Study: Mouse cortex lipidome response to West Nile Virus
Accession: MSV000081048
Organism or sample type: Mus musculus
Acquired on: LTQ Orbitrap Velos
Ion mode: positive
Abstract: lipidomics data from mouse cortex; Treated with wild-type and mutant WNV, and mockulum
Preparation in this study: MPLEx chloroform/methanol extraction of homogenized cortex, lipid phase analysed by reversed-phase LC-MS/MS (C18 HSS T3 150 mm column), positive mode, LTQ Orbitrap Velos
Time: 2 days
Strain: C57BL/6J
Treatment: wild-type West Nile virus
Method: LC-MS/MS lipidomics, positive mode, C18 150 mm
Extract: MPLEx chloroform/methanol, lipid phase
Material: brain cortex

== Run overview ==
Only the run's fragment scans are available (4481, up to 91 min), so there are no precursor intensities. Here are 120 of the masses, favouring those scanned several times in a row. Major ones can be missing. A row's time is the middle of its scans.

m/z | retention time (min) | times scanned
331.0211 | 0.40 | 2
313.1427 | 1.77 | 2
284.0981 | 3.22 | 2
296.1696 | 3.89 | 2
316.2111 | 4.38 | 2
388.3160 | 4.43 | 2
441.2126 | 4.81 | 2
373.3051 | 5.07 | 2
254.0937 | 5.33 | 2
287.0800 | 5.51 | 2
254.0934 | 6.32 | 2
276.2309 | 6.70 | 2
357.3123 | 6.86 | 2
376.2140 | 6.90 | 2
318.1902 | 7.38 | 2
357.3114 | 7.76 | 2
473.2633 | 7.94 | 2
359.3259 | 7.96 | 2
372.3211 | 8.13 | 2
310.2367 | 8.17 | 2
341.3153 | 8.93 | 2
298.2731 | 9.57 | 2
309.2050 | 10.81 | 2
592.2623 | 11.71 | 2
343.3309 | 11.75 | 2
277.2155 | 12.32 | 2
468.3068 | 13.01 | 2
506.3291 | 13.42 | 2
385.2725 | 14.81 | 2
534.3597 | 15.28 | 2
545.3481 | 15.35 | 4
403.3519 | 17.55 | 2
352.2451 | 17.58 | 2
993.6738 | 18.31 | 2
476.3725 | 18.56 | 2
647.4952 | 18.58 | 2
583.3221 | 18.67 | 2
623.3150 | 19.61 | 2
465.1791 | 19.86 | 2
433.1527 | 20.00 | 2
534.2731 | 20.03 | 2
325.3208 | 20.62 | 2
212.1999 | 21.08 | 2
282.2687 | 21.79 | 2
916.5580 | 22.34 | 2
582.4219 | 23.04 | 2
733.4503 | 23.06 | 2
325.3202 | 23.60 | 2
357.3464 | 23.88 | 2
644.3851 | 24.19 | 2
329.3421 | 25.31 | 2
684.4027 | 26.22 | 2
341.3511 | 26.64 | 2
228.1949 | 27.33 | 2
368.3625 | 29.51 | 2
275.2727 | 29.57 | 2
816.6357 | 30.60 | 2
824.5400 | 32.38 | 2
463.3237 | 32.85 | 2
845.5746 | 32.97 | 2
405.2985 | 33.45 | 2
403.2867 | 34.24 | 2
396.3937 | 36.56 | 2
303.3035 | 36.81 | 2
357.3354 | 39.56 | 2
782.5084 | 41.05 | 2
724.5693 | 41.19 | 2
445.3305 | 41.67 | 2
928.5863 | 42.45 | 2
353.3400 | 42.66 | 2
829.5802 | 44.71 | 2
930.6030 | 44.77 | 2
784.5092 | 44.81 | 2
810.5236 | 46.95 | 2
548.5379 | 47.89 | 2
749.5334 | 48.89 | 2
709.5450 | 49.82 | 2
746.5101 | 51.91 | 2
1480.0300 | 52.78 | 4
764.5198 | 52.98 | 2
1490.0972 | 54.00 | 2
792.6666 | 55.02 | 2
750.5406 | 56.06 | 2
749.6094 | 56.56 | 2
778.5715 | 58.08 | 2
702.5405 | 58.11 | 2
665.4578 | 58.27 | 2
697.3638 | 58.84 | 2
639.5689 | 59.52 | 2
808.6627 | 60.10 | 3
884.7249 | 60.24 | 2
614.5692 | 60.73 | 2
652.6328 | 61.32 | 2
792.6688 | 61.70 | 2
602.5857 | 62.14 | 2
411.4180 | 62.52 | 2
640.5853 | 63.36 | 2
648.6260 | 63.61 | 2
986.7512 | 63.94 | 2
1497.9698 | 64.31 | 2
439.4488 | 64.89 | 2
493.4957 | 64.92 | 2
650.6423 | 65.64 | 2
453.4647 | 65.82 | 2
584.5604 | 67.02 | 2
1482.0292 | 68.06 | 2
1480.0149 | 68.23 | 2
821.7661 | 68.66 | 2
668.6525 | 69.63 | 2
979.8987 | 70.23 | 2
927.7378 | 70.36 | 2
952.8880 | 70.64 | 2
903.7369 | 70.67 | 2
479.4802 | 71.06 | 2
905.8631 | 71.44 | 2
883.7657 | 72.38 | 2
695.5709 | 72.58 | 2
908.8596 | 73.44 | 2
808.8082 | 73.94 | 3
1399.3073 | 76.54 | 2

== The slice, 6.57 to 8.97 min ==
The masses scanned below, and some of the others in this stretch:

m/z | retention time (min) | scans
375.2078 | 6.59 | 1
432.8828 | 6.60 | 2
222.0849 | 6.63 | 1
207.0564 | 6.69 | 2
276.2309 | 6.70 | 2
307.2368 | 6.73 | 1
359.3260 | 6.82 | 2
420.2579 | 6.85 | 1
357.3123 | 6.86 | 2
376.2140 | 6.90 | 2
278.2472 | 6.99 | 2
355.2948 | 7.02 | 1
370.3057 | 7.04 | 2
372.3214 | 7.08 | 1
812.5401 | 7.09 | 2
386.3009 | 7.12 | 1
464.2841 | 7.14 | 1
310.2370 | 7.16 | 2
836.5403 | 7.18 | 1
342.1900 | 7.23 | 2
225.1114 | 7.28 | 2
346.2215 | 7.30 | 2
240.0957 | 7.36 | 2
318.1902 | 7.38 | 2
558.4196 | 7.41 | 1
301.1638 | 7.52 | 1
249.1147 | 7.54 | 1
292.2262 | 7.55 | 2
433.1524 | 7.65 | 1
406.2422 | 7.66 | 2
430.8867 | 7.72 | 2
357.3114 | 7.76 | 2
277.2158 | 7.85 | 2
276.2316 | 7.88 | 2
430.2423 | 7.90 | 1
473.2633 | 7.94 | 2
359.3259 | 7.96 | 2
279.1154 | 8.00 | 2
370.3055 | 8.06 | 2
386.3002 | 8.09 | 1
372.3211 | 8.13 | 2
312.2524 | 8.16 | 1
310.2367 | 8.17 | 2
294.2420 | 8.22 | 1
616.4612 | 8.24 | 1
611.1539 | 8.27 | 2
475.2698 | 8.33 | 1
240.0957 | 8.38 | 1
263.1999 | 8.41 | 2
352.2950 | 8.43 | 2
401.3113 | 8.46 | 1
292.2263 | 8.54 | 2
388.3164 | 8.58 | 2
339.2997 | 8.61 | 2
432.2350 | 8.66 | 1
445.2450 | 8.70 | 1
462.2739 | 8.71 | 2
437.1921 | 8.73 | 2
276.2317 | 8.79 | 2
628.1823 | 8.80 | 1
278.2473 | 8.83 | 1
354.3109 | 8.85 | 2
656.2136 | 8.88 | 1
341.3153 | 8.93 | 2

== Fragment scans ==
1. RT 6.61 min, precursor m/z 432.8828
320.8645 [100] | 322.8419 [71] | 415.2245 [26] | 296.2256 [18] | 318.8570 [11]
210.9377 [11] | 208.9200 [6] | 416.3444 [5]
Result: Reads as inorganic or metal-containing ion. (p = 0.80)

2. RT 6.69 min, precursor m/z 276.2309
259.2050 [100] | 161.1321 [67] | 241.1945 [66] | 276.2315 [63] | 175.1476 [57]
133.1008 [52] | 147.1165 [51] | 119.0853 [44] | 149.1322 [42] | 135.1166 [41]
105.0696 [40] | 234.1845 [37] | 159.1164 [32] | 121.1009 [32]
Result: Tentatively the lipid FA 18:4 amide (C18H29NO, [M+H]+). (p = 0.52).
Peaks:
- 105.0696 C8H9+ loss of C10H21NO
- 119.0853 C9H11+ loss of C9H19NO
- 121.1009 C9H13+ loss of C9H17NO
- 133.1008 C10H13+ loss of C8H17NO
- 135.1166 C10H15+ loss of C8H15NO
- 147.1165 C11H15+ loss of C7H15NO
- 149.1322 C11H17+ loss of C7H13NO
- 159.1164 C12H15+ loss of C6H15NO
- 161.1321 C12H17+ loss of C6H13NO
- 175.1476 C13H19+ loss of C5H11NO
- 234.1845 C15H24NO+ loss of C3H6
- 241.1945 C18H25+ loss of H2O + NH3
- 259.2050 C18H27O+ loss of NH3
- 276.2315 precursor

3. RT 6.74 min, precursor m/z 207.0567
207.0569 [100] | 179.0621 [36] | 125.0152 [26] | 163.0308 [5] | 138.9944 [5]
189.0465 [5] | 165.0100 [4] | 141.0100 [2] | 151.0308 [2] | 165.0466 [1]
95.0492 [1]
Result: Ion formula C12H12ClO+; adduct and structure open. (p = 0.99).
Peaks:
- 125.0152 C7H6Cl+ loss of C5H6O
- 138.9944 C7H4ClO+ loss of C5H8
- 141.0100 C7H6ClO+ loss of C5H6
- 151.0308 C9H8Cl+ loss of C3H4O
- 163.0308 C10H8Cl+ loss of C2H4O
- 165.0100 C9H6ClO+ loss of C3H6
- 179.0621 C11H12Cl+ loss of CO
- 189.0465 C12H10Cl+ loss of H2O
- 207.0569 precursor
Ranked candidates:
- 2-(2-chlorophenyl)-2-hydroxycyclohexan-1-one, O=C1CCCCC1(O)c1ccccc1Cl as [M+H-H2O]+, p=0.22
- 2-(4-chlorophenyl)cyclohex-2-en-1-one, O=C1CCCC=C1c1ccc(Cl)cc1 as [M+H]+, p=0.04
- 2-[(2-chlorophenyl)methylidene]cyclopentan-1-one, O=C1CCCC1=Cc1ccccc1Cl as [M+H]+, p=0.04
- none of these, p=0.70

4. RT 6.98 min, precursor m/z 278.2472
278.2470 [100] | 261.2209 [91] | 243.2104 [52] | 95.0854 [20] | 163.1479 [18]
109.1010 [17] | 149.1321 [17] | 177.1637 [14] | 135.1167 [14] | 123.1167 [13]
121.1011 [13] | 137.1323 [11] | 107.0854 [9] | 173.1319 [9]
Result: Ion formula C18H32NO+; adduct and structure open. (p = 0.98).
Peaks:
- 95.0854 C7H11+ loss of C11H21NO
- 107.0854 C8H11+ loss of C10H21NO
- 109.1010 C8H13+ loss of C10H19NO
- 121.1011 C9H13+ loss of C9H19NO
- 123.1167 C9H15+ loss of C9H17NO
- 135.1167 C10H15+ loss of C8H17NO
- 137.1323 C10H17+ loss of C8H15NO
- 149.1321 C11H17+ loss of C7H15NO
- 163.1479 C12H19+ loss of C6H13NO
- 177.1637 C13H21+ loss of C5H11NO
- 243.2104 C18H27+ loss of H2O + NH3
- 261.2209 C18H29O+ loss of NH3
- 278.2470 precursor

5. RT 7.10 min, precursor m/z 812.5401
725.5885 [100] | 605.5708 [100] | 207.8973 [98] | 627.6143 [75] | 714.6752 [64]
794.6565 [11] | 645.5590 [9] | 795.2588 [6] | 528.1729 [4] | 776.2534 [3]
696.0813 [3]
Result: Best ion formula, uncertain: C44H79NO10P+. Much of the strong signal is not assigned to this ion.

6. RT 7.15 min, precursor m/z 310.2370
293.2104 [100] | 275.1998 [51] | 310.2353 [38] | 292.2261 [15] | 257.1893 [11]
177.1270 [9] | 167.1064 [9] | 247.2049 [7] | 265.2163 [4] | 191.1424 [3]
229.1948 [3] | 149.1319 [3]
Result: Ion formula C18H32NO3+; adduct and structure open. (p = 0.99).
Peaks:
- 167.1064 C10H15O2+ loss of C8H17NO
- 177.1270 C12H17O+ loss of C6H15NO2
- 247.2049 C17H27O+ loss of CH5NO2
- 257.1893 C18H25O+ loss of 2 H2O + NH3
- 265.2163 C17H29O2+ loss of CH3NO
- 275.1998 C18H27O2+ loss of H2O + NH3
- 292.2261 C18H30NO2+ loss of H2O
- 293.2104 C18H29O3+ loss of NH3
- 310.2353 precursor

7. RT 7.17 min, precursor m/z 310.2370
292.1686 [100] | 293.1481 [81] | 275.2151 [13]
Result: Ion formula C18H32NO3+; adduct and structure open. This scan alone may not settle the call. Much of the strong signal is not assigned to this ion.

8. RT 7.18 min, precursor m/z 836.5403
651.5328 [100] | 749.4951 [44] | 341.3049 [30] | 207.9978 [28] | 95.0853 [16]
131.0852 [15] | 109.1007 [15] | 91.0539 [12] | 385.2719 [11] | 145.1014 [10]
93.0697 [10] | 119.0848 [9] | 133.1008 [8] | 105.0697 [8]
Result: Fragments are those of a phosphatidylserine. Mass fits PS 40:6, C46H78NO10P, as [M+H]+.
Peaks:
- 91.0539 C7H7+
- 93.0697 C7H9+
- 95.0853 C7H11+
- 105.0697 C8H9+
- 109.1007 C8H13+
- 119.0848 C9H11+
- 131.0852 C10H11+
- 133.1008 C10H13+
- 145.1014 C11H13+
- 341.3049 C21H41O3+

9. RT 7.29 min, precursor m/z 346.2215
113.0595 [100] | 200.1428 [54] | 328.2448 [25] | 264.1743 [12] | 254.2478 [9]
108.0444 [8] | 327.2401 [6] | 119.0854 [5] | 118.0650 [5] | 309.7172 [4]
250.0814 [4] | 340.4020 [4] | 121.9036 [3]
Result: Tentative formulas, best first: C17H32NO6+ 0.52. Under C17H32NO6+: assigned product ions: 200.1428 C14H18N+, 119.0854 C9H11+, 118.0650 C8H8N+, 113.0595 C6H9O2+, 108.0444 C6H6NO+. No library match.

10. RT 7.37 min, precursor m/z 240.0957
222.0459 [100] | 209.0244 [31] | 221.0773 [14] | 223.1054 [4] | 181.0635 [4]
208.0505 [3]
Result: Best ion formula, uncertain: C13H17ClNO+. The selected precursor is its M+2 isotope peak.

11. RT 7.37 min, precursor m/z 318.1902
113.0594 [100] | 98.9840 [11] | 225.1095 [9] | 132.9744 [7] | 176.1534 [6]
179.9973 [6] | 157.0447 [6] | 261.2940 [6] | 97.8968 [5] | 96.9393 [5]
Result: Best ion formula, uncertain: C15H28NO6+. This scan alone may not settle the call. (p = 0.69).
Peaks:
- 113.0594 C6H9O2+

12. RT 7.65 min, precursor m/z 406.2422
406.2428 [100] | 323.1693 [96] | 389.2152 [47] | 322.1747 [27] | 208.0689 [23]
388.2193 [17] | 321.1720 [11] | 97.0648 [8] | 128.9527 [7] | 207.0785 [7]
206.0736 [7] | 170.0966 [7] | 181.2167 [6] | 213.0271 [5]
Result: Mass differences fit NH3 to 389.2152. Small ions: 170.0966 C12H12N+, 97.0648 C6H9O+. No confident formula. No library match.

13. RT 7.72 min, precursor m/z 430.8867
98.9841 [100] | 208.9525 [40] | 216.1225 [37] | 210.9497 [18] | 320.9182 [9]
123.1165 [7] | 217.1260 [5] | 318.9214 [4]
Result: Reads as inorganic or metal-containing ion. (p = 0.80)

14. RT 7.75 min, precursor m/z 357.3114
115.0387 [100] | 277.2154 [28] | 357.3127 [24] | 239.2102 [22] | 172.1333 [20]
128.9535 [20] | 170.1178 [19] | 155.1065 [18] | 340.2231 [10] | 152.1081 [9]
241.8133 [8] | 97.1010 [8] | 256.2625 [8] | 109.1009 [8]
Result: Small ions: 172.1333 C9H18NO2+, 170.1178 C9H16NO2+, 155.1065 C9H15O2+, 115.0387 C5H7O3+, 109.1009 C8H13+, 97.1010 C7H13+. No confident formula. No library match.

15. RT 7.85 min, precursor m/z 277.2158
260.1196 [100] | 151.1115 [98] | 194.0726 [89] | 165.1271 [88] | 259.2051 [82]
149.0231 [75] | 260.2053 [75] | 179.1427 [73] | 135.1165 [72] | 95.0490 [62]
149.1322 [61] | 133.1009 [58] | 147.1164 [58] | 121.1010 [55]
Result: Mass differences fit H2O to 259.2051. Small ions: 165.1271 C11H17O+, 151.1115 C10H15O+, 149.1322 C11H17+, 147.1164 C11H15+, 135.1165 C10H15+, 133.1009 C10H13+, 121.1010 C9H13+, 95.0490 C6H7O+. No confident formula. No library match.

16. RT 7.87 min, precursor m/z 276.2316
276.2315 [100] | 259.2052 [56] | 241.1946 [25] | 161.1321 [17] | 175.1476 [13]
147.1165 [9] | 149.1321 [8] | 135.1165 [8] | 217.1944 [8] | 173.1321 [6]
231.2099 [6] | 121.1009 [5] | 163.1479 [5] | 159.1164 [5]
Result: Ion formula C18H30NO+; adduct and structure open. (p = 0.98).
Peaks:
- 121.1009 C9H13+ loss of C9H17NO
- 135.1165 C10H15+ loss of C8H15NO
- 147.1165 C11H15+ loss of C7H15NO
- 149.1321 C11H17+ loss of C7H13NO
- 159.1164 C12H15+ loss of C6H15NO
- 161.1321 C12H17+ loss of C6H13NO
- 163.1479 C12H19+ loss of C6H11NO
- 173.1321 C13H17+ loss of C5H13NO
- 175.1476 C13H19+ loss of C5H11NO
- 217.1944 C16H25+ loss of C2H5NO
- 231.2099 C17H27+ loss of CH3NO
- 241.1946 C18H25+ loss of H2O + NH3
- 259.2052 C18H27O+ loss of NH3
- 276.2315 precursor

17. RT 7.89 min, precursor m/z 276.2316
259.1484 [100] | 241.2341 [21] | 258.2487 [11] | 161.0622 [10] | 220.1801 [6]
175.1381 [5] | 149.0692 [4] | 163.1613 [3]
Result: Ion formula C18H30NO+; adduct and structure open. This scan alone may not settle the call. Much of the strong signal is not assigned to this ion.

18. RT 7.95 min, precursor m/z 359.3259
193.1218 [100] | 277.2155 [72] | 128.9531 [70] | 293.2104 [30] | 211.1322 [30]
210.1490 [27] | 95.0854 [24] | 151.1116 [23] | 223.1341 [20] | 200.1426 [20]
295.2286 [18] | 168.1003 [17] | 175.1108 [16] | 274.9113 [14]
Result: Small ions: 151.1116 C10H15O+, 95.0854 C7H11+. No confident formula. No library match.

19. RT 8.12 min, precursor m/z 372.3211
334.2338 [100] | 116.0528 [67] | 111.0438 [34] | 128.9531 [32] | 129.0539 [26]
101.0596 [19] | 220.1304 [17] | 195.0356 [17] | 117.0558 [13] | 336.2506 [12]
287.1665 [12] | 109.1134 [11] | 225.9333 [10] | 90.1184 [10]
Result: Small ions: 111.0438 C6H7O2+, 101.0596 C5H9O2+. No confident formula. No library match.

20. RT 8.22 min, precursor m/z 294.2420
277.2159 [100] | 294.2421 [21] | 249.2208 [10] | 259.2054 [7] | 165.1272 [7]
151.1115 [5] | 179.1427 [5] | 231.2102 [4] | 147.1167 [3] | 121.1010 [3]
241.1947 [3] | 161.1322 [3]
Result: Ion formula C18H32NO2+; adduct and structure open. (p = 1.00).
Peaks:
- 151.1115 C10H15O+ loss of C8H17NO
- 165.1272 C11H17O+ loss of C7H15NO
- 179.1427 C12H19O+ loss of C6H13NO
- 249.2208 C17H29O+ loss of CH3NO
- 259.2054 C18H27O+ loss of H2O + NH3
- 277.2159 C18H29O2+ loss of NH3
- 294.2421 precursor

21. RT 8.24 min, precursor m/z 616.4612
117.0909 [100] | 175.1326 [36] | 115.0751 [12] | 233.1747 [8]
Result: [M+NH4]+ of C30H62O11: PPG (10), CC(O)COC(C)COC(C)COC(C)COC(C)COC(C)COC(C)COC(C)COC(C)COC(C)CO, or an isomer much like it. (p = 0.94).
Peaks:
- 115.0751 C6H11O2+
- 117.0909 C6H13O2+
- 175.1326 C9H19O3+
- 233.1747 C12H25O4+
Ranked candidates for C30H62O11 [M+NH4]+:
- PPG (10), CC(O)COC(C)COC(C)COC(C)COC(C)COC(C)COC(C)COC(C)COC(C)COC(C)CO, p=0.47
- CC(O)COC(C)COC(C)COC(C)COC(C)COCC(C)OCC(C)OCC(C)OCC(C)OCC(C)O, p=0.10
- none of these, p=0.43

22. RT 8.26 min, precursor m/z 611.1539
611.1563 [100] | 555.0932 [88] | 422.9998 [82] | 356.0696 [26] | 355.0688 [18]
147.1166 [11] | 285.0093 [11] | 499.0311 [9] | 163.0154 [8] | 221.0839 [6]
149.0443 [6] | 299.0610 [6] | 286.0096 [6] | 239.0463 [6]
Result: Mass differences fit C4H8 to 555.0932. Small ions: 147.1166 C11H15+. No confident formula. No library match.

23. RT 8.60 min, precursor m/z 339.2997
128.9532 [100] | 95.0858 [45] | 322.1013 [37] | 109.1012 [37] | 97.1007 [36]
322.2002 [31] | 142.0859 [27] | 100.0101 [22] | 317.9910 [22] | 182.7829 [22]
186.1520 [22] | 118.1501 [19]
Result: Best ion formula, uncertain: C20H39N2O2+. This scan alone may not settle the call.

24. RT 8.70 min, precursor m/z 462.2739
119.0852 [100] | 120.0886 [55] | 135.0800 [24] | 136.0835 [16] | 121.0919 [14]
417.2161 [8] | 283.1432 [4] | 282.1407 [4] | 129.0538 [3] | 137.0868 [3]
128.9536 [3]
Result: Tentative formulas, best first: C28H36N3O3+ 0.60. Top candidate: [M+H]+ of C28H35N3O3. Under C28H36N3O3+: assigned product ions: 417.2161 C26H29N2O3+, 283.1432 C17H19N2O2+, 135.0800 C9H11O+, 119.0852 C9H11+. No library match.

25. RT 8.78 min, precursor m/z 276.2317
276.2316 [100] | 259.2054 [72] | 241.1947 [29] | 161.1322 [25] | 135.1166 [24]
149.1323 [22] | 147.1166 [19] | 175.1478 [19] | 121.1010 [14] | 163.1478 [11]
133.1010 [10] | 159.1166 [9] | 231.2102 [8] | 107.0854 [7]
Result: Ion formula C18H30NO+; adduct and structure open. (p = 0.98).
Peaks:
- 107.0854 C8H11+ loss of C10H19NO
- 121.1010 C9H13+ loss of C9H17NO
- 133.1010 C10H13+ loss of C8H17NO
- 135.1166 C10H15+ loss of C8H15NO
- 147.1166 C11H15+ loss of C7H15NO
- 149.1323 C11H17+ loss of C7H13NO
- 159.1166 C12H15+ loss of C6H15NO
- 161.1322 C12H17+ loss of C6H13NO
- 163.1478 C12H19+ loss of C6H11NO
- 175.1478 C13H19+ loss of C5H11NO
- 231.2102 C17H27+ loss of CH3NO
- 241.1947 C18H25+ loss of H2O + NH3
- 259.2054 C18H27O+ loss of NH3
- 276.2316 precursor

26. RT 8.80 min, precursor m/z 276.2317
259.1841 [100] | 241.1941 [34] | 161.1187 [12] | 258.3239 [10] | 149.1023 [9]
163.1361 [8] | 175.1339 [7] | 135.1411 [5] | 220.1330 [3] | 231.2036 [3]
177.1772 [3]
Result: Ion formula C18H30NO+; adduct and structure open. This scan alone may not settle the call. Much of the strong signal is not assigned to this ion.

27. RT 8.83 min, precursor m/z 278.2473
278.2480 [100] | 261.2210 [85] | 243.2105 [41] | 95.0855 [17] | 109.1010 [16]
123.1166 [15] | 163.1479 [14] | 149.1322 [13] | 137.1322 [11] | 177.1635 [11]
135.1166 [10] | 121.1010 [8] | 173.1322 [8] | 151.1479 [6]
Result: Ion formula C18H32NO+; adduct and structure open. (p = 0.98).
Peaks:
- 95.0855 C7H11+ loss of C11H21NO
- 109.1010 C8H13+ loss of C10H19NO
- 121.1010 C9H13+ loss of C9H19NO
- 123.1166 C9H15+ loss of C9H17NO
- 135.1166 C10H15+ loss of C8H17NO
- 137.1322 C10H17+ loss of C8H15NO
- 149.1322 C11H17+ loss of C7H15NO
- 151.1479 C11H19+ loss of C7H13NO
- 163.1479 C12H19+ loss of C6H13NO
- 177.1635 C13H21+ loss of C5H11NO
- 243.2105 C18H27+ loss of H2O + NH3
- 261.2210 C18H29O+ loss of NH3
- 278.2480 precursor

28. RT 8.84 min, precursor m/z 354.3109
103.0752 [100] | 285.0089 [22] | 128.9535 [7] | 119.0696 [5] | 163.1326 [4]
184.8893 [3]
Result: Reads as siloxane background ion. This scan alone may not settle the call. (p = 0.93)

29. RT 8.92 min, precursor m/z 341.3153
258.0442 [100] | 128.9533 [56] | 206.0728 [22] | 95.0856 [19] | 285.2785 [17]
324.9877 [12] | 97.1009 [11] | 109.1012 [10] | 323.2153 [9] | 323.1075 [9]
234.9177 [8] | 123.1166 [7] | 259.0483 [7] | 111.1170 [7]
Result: Small ions: 123.1166 C9H15+, 111.1170 C8H15+, 109.1012 C8H13+, 97.1009 C7H13+, 95.0856 C7H11+. No confident formula. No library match.

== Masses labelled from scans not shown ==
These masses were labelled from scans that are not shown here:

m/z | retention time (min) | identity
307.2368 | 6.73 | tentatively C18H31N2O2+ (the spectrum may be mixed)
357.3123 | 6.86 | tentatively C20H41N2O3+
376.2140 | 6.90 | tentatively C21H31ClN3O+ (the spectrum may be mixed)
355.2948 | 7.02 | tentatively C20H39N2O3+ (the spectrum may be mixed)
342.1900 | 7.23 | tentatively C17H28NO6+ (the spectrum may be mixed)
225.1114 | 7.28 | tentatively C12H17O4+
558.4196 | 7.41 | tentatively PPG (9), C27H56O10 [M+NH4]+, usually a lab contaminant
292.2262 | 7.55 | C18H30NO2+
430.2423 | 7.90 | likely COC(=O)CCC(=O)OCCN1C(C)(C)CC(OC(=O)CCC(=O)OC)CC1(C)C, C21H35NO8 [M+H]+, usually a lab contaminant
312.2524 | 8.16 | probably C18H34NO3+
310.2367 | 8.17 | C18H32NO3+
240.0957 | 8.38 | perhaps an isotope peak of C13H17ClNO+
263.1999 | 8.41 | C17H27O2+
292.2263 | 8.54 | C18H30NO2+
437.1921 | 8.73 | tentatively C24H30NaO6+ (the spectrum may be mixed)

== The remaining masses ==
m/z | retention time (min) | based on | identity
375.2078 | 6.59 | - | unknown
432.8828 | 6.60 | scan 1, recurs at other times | probably an inorganic or metal-containing ion (perhaps background, or a peak's tail)
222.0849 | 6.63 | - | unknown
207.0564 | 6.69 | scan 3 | C12H12ClO+
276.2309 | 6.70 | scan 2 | tentatively FA 18:4 amide, C18H29NO [M+H]+
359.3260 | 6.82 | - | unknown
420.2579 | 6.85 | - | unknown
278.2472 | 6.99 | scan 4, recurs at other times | C18H32NO+ (perhaps background, or a peak's tail)
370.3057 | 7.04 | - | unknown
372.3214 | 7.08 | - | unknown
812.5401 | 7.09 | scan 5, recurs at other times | tentatively C44H79NO10P+ (the spectrum may be mixed) (perhaps background, or a peak's tail)
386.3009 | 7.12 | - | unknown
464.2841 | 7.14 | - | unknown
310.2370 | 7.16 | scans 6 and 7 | C18H32NO3+
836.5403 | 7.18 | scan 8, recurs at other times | PS 40:6, C46H78NO10P [M+H]+ (perhaps background, or a peak's tail)
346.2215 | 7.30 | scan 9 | unknown
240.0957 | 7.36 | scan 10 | perhaps an isotope peak of C13H17ClNO+
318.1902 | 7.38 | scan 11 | tentatively C15H28NO6+
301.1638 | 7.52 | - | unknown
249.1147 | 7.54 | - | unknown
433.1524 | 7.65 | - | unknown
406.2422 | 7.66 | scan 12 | unknown
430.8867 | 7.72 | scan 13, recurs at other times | probably an inorganic or metal-containing ion (perhaps background, or a peak's tail)
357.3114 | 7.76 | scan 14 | unknown
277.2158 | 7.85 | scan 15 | unknown
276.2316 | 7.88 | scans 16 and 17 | C18H30NO+
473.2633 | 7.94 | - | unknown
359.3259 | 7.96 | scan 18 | unknown
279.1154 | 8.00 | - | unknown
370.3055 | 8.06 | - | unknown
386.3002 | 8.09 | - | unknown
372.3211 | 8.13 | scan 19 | unknown
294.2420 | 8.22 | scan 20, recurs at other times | C18H32NO2+ (perhaps background, or a peak's tail)
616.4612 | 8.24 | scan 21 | PPG (10) or an isomer, C30H62O11 [M+NH4]+, usually a lab contaminant
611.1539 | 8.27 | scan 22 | unknown
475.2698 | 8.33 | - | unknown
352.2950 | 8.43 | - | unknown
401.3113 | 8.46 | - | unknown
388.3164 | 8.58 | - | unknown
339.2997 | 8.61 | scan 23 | tentatively C20H39N2O2+
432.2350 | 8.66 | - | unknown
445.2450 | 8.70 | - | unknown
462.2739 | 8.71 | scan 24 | unknown
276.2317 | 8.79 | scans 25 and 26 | C18H30NO+
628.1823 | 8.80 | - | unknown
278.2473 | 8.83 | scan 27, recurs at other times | C18H32NO+ (perhaps background, or a peak's tail)
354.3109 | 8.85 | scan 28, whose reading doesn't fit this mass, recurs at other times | unknown (perhaps background, or a peak's tail)
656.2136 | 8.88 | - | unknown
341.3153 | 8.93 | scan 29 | unknown